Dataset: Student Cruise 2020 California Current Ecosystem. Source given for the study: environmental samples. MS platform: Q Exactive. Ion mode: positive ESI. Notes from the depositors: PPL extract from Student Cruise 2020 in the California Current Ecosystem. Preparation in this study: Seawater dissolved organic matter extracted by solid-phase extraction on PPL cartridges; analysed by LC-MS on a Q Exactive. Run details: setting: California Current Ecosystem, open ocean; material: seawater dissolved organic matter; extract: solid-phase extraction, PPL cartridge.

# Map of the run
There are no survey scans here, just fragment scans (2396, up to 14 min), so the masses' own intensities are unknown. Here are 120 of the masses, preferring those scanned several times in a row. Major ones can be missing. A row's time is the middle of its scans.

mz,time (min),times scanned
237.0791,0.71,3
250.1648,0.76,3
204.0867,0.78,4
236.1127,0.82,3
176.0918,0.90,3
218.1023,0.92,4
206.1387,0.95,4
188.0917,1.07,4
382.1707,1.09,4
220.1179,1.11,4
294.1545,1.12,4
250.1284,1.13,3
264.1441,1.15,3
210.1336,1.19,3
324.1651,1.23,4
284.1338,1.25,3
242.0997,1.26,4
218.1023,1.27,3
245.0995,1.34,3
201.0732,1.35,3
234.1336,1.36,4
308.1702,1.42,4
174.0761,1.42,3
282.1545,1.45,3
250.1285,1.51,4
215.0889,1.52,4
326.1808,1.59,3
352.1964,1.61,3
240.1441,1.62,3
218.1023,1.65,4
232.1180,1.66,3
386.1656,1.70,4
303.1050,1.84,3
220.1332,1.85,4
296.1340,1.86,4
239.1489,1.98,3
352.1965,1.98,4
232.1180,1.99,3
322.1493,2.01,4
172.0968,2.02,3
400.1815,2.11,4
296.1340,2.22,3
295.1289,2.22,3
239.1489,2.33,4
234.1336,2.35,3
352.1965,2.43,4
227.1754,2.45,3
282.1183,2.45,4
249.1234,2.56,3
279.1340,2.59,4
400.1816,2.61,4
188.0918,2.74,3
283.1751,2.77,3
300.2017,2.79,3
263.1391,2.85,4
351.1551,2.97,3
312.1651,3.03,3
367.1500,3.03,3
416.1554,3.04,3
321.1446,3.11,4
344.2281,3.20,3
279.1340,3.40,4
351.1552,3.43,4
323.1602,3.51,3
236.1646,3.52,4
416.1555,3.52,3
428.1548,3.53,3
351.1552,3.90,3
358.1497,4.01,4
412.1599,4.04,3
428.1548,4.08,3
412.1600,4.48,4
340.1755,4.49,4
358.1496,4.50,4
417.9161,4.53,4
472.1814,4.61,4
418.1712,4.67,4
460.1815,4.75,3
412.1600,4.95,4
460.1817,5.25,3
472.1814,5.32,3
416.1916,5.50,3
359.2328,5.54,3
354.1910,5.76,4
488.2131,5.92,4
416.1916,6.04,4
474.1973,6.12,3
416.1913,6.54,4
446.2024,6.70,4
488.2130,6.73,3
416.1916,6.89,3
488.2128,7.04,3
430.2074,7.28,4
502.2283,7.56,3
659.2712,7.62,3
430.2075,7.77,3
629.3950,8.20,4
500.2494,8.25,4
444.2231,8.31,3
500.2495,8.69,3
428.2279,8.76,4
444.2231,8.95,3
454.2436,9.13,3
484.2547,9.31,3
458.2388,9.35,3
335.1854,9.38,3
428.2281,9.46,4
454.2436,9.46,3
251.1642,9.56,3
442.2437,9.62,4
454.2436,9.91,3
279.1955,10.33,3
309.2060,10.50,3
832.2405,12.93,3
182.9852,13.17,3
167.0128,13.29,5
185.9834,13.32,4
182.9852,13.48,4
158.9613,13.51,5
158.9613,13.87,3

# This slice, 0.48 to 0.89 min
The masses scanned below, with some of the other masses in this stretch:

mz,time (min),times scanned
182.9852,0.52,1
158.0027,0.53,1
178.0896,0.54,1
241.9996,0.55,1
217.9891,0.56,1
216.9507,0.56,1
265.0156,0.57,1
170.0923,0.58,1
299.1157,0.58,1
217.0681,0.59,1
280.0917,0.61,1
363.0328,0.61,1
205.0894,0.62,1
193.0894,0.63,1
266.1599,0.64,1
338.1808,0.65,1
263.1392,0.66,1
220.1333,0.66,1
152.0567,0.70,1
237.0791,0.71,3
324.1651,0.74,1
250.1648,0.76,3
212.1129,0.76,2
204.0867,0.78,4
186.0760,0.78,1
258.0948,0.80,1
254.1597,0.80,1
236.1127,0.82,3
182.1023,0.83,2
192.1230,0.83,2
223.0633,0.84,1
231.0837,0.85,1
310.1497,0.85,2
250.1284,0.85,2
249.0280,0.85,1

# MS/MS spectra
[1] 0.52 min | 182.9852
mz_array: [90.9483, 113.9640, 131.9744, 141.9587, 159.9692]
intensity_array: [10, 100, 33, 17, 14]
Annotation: Likely inorganic or metal-containing ion.

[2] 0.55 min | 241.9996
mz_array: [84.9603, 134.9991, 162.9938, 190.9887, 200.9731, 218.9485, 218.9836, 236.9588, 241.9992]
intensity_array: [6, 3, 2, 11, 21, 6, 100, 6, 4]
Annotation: Likely inorganic or metal-containing ion.

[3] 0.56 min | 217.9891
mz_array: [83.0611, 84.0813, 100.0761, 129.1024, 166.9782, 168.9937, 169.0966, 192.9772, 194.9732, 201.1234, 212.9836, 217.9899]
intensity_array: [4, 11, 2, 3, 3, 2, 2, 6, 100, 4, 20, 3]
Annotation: Likely inorganic or metal-containing ion. A better scan would help confirm this.

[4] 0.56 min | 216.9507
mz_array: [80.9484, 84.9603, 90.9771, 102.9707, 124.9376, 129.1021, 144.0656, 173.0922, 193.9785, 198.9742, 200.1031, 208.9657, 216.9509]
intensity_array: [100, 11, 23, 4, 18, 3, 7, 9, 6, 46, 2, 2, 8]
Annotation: Likely inorganic or metal-containing ion.

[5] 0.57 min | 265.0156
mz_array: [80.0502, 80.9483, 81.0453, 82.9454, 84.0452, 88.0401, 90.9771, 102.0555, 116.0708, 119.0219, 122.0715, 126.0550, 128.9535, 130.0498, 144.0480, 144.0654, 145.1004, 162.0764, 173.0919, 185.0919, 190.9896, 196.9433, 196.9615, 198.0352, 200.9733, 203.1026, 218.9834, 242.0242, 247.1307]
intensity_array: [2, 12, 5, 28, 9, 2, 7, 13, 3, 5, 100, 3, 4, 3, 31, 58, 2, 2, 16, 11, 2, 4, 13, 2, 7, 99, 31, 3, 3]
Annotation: Likely inorganic or metal-containing ion. A better scan would help confirm this.

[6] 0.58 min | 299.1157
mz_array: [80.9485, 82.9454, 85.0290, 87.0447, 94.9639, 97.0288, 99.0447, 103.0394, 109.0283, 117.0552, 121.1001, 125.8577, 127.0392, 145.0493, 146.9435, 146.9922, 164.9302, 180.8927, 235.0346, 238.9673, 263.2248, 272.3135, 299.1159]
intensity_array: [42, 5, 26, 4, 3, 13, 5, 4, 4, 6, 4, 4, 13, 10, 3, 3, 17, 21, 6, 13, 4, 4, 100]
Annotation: By mass alone: 127.0392 C6H7O3+, 117.0552 C5H9O3+, 109.0283 C6H5O2+, 103.0394 C4H7O3+, 99.0447 C5H7O2+, 97.0288 C5H5O2+, 87.0447 C4H7O2+, 85.0290 C4H5O2+.

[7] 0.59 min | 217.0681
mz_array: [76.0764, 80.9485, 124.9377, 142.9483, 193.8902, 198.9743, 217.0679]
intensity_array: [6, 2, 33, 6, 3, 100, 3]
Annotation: Likely inorganic or metal-containing ion. A better scan would help confirm this.

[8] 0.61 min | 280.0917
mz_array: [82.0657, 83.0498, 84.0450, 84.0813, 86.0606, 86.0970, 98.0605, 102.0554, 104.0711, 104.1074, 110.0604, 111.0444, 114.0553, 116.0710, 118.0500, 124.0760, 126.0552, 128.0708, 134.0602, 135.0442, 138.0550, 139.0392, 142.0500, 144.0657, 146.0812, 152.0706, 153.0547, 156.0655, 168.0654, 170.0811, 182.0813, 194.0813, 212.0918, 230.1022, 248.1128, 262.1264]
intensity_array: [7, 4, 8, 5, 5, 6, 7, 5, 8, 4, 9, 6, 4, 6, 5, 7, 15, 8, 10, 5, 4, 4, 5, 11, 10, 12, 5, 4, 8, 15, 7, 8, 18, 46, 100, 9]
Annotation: Ion formula C8H20NNaO6P+; adduct and structure open. A better scan would help confirm this.

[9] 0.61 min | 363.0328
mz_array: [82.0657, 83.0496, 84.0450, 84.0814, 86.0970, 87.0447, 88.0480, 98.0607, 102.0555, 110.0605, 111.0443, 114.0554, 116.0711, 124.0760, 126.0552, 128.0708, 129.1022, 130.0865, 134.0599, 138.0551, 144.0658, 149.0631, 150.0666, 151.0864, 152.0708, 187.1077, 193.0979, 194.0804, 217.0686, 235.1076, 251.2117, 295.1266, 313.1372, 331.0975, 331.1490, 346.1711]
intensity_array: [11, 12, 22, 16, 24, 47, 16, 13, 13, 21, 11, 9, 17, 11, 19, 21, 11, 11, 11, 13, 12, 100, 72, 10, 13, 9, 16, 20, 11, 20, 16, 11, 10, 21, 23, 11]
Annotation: By mass alone: 152.0708 C8H10NO2+, 144.0658 C6H10NO3+, 138.0551 C7H8NO2+, 130.0865 C6H12NO2+, 129.1022 C6H13N2O+, 128.0708 C6H10NO2+, 126.0552 C6H8NO2+, 124.0760 C7H10NO+, 116.0711 C5H10NO2+, 114.0554 C5H8NO2+, 111.0443 C6H7O2+, 110.0605 C6H8NO+, 102.0555 C4H8NO2+, 98.0607 C5H8NO+, 87.0447 C4H7O2+, 86.0970 C5H12N+, 84.0814 C5H10N+, 84.0450 C4H6NO+, 83.0496 C5H7O+, 82.0657 C5H8N+.

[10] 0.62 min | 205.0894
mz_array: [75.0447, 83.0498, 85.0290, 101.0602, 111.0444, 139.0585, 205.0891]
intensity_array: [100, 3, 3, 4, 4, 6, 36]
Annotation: Formula candidates: C9H17O3S+ 0.86. Assuming C9H17O3S+: assigned ions: 139.0585 C8H11S+, 75.0447 C3H7O2+.

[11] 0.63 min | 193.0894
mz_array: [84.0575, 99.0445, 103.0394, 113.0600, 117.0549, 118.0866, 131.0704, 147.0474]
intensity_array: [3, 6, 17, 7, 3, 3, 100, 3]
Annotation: Ion C8H17O3S+, likely [M]+ of C8H17O3S; structure open.
Ranked candidates for C8H17O3S [M]+: COC(=O)CC(O)CC[S+](C)C (in silico): 14%; not listed: 86%
Peak assignments: 131.0704 = C6H11O3+; 113.0600 = C6H9O2+; 103.0394 = C4H7O3+; 99.0445 = C5H7O2+

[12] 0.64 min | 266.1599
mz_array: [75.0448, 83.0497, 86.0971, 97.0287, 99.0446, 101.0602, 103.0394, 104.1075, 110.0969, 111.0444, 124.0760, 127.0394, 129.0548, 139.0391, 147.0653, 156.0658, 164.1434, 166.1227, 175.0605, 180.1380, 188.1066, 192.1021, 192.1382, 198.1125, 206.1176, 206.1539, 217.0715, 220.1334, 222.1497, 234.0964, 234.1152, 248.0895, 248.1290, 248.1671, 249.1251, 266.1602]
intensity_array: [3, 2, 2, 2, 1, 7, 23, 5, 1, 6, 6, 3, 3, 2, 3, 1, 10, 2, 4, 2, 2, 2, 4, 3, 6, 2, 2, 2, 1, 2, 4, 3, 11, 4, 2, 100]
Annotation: Ion formula probably C11H24NO6+. A better scan would help confirm this.
Peak assignments: 266.1602 = C11H24NO6+ (precursor); 198.1125 = C10H16NO3+; 166.1227 = C10H16NO+; 147.0653 = C6H11O4+; 139.0391 = C7H7O3+; 129.0548 = C6H9O3+; 127.0394 = C6H7O3+; 124.0760 = C7H10NO+; 111.0444 = C6H7O2+; 110.0969 = C7H12N+; 104.1075 = C5H14NO+; 103.0394 = C4H7O3+; 101.0602 = C5H9O2+; 99.0446 = C5H7O2+; 97.0287 = C5H5O2+; 86.0971 = C5H12N+; 83.0497 = C5H7O+; 75.0448 = C3H7O2+

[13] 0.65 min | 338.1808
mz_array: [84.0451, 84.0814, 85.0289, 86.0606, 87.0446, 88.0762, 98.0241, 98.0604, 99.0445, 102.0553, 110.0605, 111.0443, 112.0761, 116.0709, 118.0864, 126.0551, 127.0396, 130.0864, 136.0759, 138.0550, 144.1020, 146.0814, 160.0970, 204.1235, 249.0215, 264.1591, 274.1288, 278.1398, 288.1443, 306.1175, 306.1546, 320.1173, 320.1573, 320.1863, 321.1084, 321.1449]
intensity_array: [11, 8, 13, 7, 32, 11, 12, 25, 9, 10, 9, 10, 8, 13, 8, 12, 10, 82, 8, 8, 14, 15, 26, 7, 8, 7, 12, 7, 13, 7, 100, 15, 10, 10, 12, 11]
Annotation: Ion C14H28NO8+, likely [M+H]+ of C14H27NO8; structure open.
Peak assignments: 288.1443 = C13H22NO6+; 274.1288 = C12H20NO6+; 204.1235 = C9H18NO4+; 160.0970 = C7H14NO3+; 146.0814 = C6H12NO3+; 144.1020 = C7H14NO2+; 138.0550 = C7H8NO2+; 136.0759 = C8H10NO+; 130.0864 = C6H12NO2+; 127.0396 = C6H7O3+; 126.0551 = C6H8NO2+; 118.0864 = C5H12NO2+; 116.0709 = C5H10NO2+; 112.0761 = C6H10NO+; 111.0443 = C6H7O2+; 110.0605 = C6H8NO+; 102.0553 = C4H8NO2+; 99.0445 = C5H7O2+; 98.0604 = C5H8NO+; 98.0241 = C4H4NO2+; 88.0762 = C4H10NO+; 87.0446 = C4H7O2+; 86.0606 = C4H8NO+; 85.0289 = C4H5O2+; 84.0814 = C5H10N+; 84.0451 = C4H6NO+

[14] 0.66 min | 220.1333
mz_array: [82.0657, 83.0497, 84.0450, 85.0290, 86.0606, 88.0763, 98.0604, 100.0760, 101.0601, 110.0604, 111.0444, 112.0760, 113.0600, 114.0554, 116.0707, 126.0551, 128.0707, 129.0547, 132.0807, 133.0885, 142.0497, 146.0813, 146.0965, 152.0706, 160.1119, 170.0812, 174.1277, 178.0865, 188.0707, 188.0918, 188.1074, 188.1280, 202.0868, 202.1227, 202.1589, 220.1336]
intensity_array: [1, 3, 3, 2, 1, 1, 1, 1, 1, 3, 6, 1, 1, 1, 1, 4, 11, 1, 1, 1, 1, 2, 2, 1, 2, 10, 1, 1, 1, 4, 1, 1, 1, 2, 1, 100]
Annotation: Ion C13H18NO2+, likely [M+H]+ of C13H17NO2; structure open.
Peak assignments: 220.1336 = C13H18NO2+ (precursor); 202.1227 = C13H16NO+; 188.1074 = C12H14NO+; 178.0865 = C10H12NO2+; 174.1277 = C12H16N+; 160.1119 = C11H14N+; 152.0706 = C8H10NO2+; 146.0965 = C10H12N+; 132.0807 = C9H10N+; 128.0707 = C6H10NO2+; 126.0551 = C6H8NO2+; 116.0707 = C5H10NO2+; 114.0554 = C5H8NO2+; 113.0600 = C6H9O2+; 112.0760 = C6H10NO+; 111.0444 = C6H7O2+; 110.0604 = C6H8NO+; 101.0601 = C5H9O2+; 100.0760 = C5H10NO+; 98.0604 = C5H8NO+; 88.0763 = C4H10NO+; 86.0606 = C4H8NO+; 85.0290 = C4H5O2+; 84.0450 = C4H6NO+; 83.0497 = C5H7O+; 82.0657 = C5H8N+

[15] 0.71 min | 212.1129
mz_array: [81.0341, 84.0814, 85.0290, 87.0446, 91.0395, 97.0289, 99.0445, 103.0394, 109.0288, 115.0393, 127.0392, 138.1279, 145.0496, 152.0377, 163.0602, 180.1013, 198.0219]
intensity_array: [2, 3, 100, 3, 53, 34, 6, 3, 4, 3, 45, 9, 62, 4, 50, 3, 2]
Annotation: [M+NH4]+ of C7H14O6; a weak lead is Methyl beta-galactoside, COC1OC(CO)C(O)C(O)C1O or something close to it. Class: Organooxygen compounds.
Peak assignments: 163.0602 = C6H11O5+; 145.0496 = C6H9O4+; 127.0392 = C6H7O3+; 109.0288 = C6H5O2+; 99.0445 = C5H7O2+; 97.0289 = C5H5O2+; 91.0395 = C3H7O3+; 85.0290 = C4H5O2+

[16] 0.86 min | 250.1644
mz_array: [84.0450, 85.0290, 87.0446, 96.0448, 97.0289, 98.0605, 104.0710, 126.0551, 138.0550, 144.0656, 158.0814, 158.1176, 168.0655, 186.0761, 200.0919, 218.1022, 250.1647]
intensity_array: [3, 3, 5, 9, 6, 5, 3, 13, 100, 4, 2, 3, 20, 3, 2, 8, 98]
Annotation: By mass alone: 87.0446 C4H7O2+.

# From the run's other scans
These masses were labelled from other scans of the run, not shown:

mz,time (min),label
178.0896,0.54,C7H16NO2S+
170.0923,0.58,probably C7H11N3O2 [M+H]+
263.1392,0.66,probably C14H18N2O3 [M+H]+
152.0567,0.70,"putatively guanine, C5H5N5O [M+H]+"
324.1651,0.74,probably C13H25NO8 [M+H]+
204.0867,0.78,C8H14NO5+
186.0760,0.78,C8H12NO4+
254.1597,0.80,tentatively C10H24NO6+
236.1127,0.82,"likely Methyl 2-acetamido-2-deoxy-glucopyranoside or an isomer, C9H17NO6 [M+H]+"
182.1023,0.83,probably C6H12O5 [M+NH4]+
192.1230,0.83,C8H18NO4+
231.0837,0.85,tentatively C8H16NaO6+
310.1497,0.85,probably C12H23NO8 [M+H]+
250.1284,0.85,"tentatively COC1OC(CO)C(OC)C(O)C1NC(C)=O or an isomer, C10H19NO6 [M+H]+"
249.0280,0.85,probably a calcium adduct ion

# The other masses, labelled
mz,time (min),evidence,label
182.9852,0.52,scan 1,probably an inorganic or metal-containing ion
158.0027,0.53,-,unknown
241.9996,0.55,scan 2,probably an inorganic or metal-containing ion
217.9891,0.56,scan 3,probably an inorganic or metal-containing ion
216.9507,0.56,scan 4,probably an inorganic or metal-containing ion
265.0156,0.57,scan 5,probably an inorganic or metal-containing ion
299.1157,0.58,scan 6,unknown
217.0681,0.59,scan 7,probably an inorganic or metal-containing ion
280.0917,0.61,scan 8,probably C8H20NNaO6P+
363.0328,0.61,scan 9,unknown
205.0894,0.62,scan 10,unknown
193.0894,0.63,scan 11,probably C8H17O3S [M]+
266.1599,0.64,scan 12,tentatively C11H24NO6+
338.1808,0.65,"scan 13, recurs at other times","probably C14H27NO8 [M+H]+ (perhaps background, or a peak's tail)"
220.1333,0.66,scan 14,probably C13H17NO2 [M+H]+
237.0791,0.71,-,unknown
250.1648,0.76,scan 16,unknown
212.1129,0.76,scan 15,"tentatively Methyl beta-galactoside or an isomer, C7H14O6 [M+NH4]+"
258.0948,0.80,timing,probably [M+Na]+ of the molecule that gives 236.1127 (likely Methyl 2-acetamido-2-deoxy-glucopyranoside or an isomer)
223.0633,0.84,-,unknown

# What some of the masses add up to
- At 0.82 min, 2 masses probably come from one molecule, likely Methyl 2-acetamido-2-deoxy-glucopyranoside or an isomer (C9H17NO6): 236.1127 [M+H]+ and 258.0948 [M+Na]+.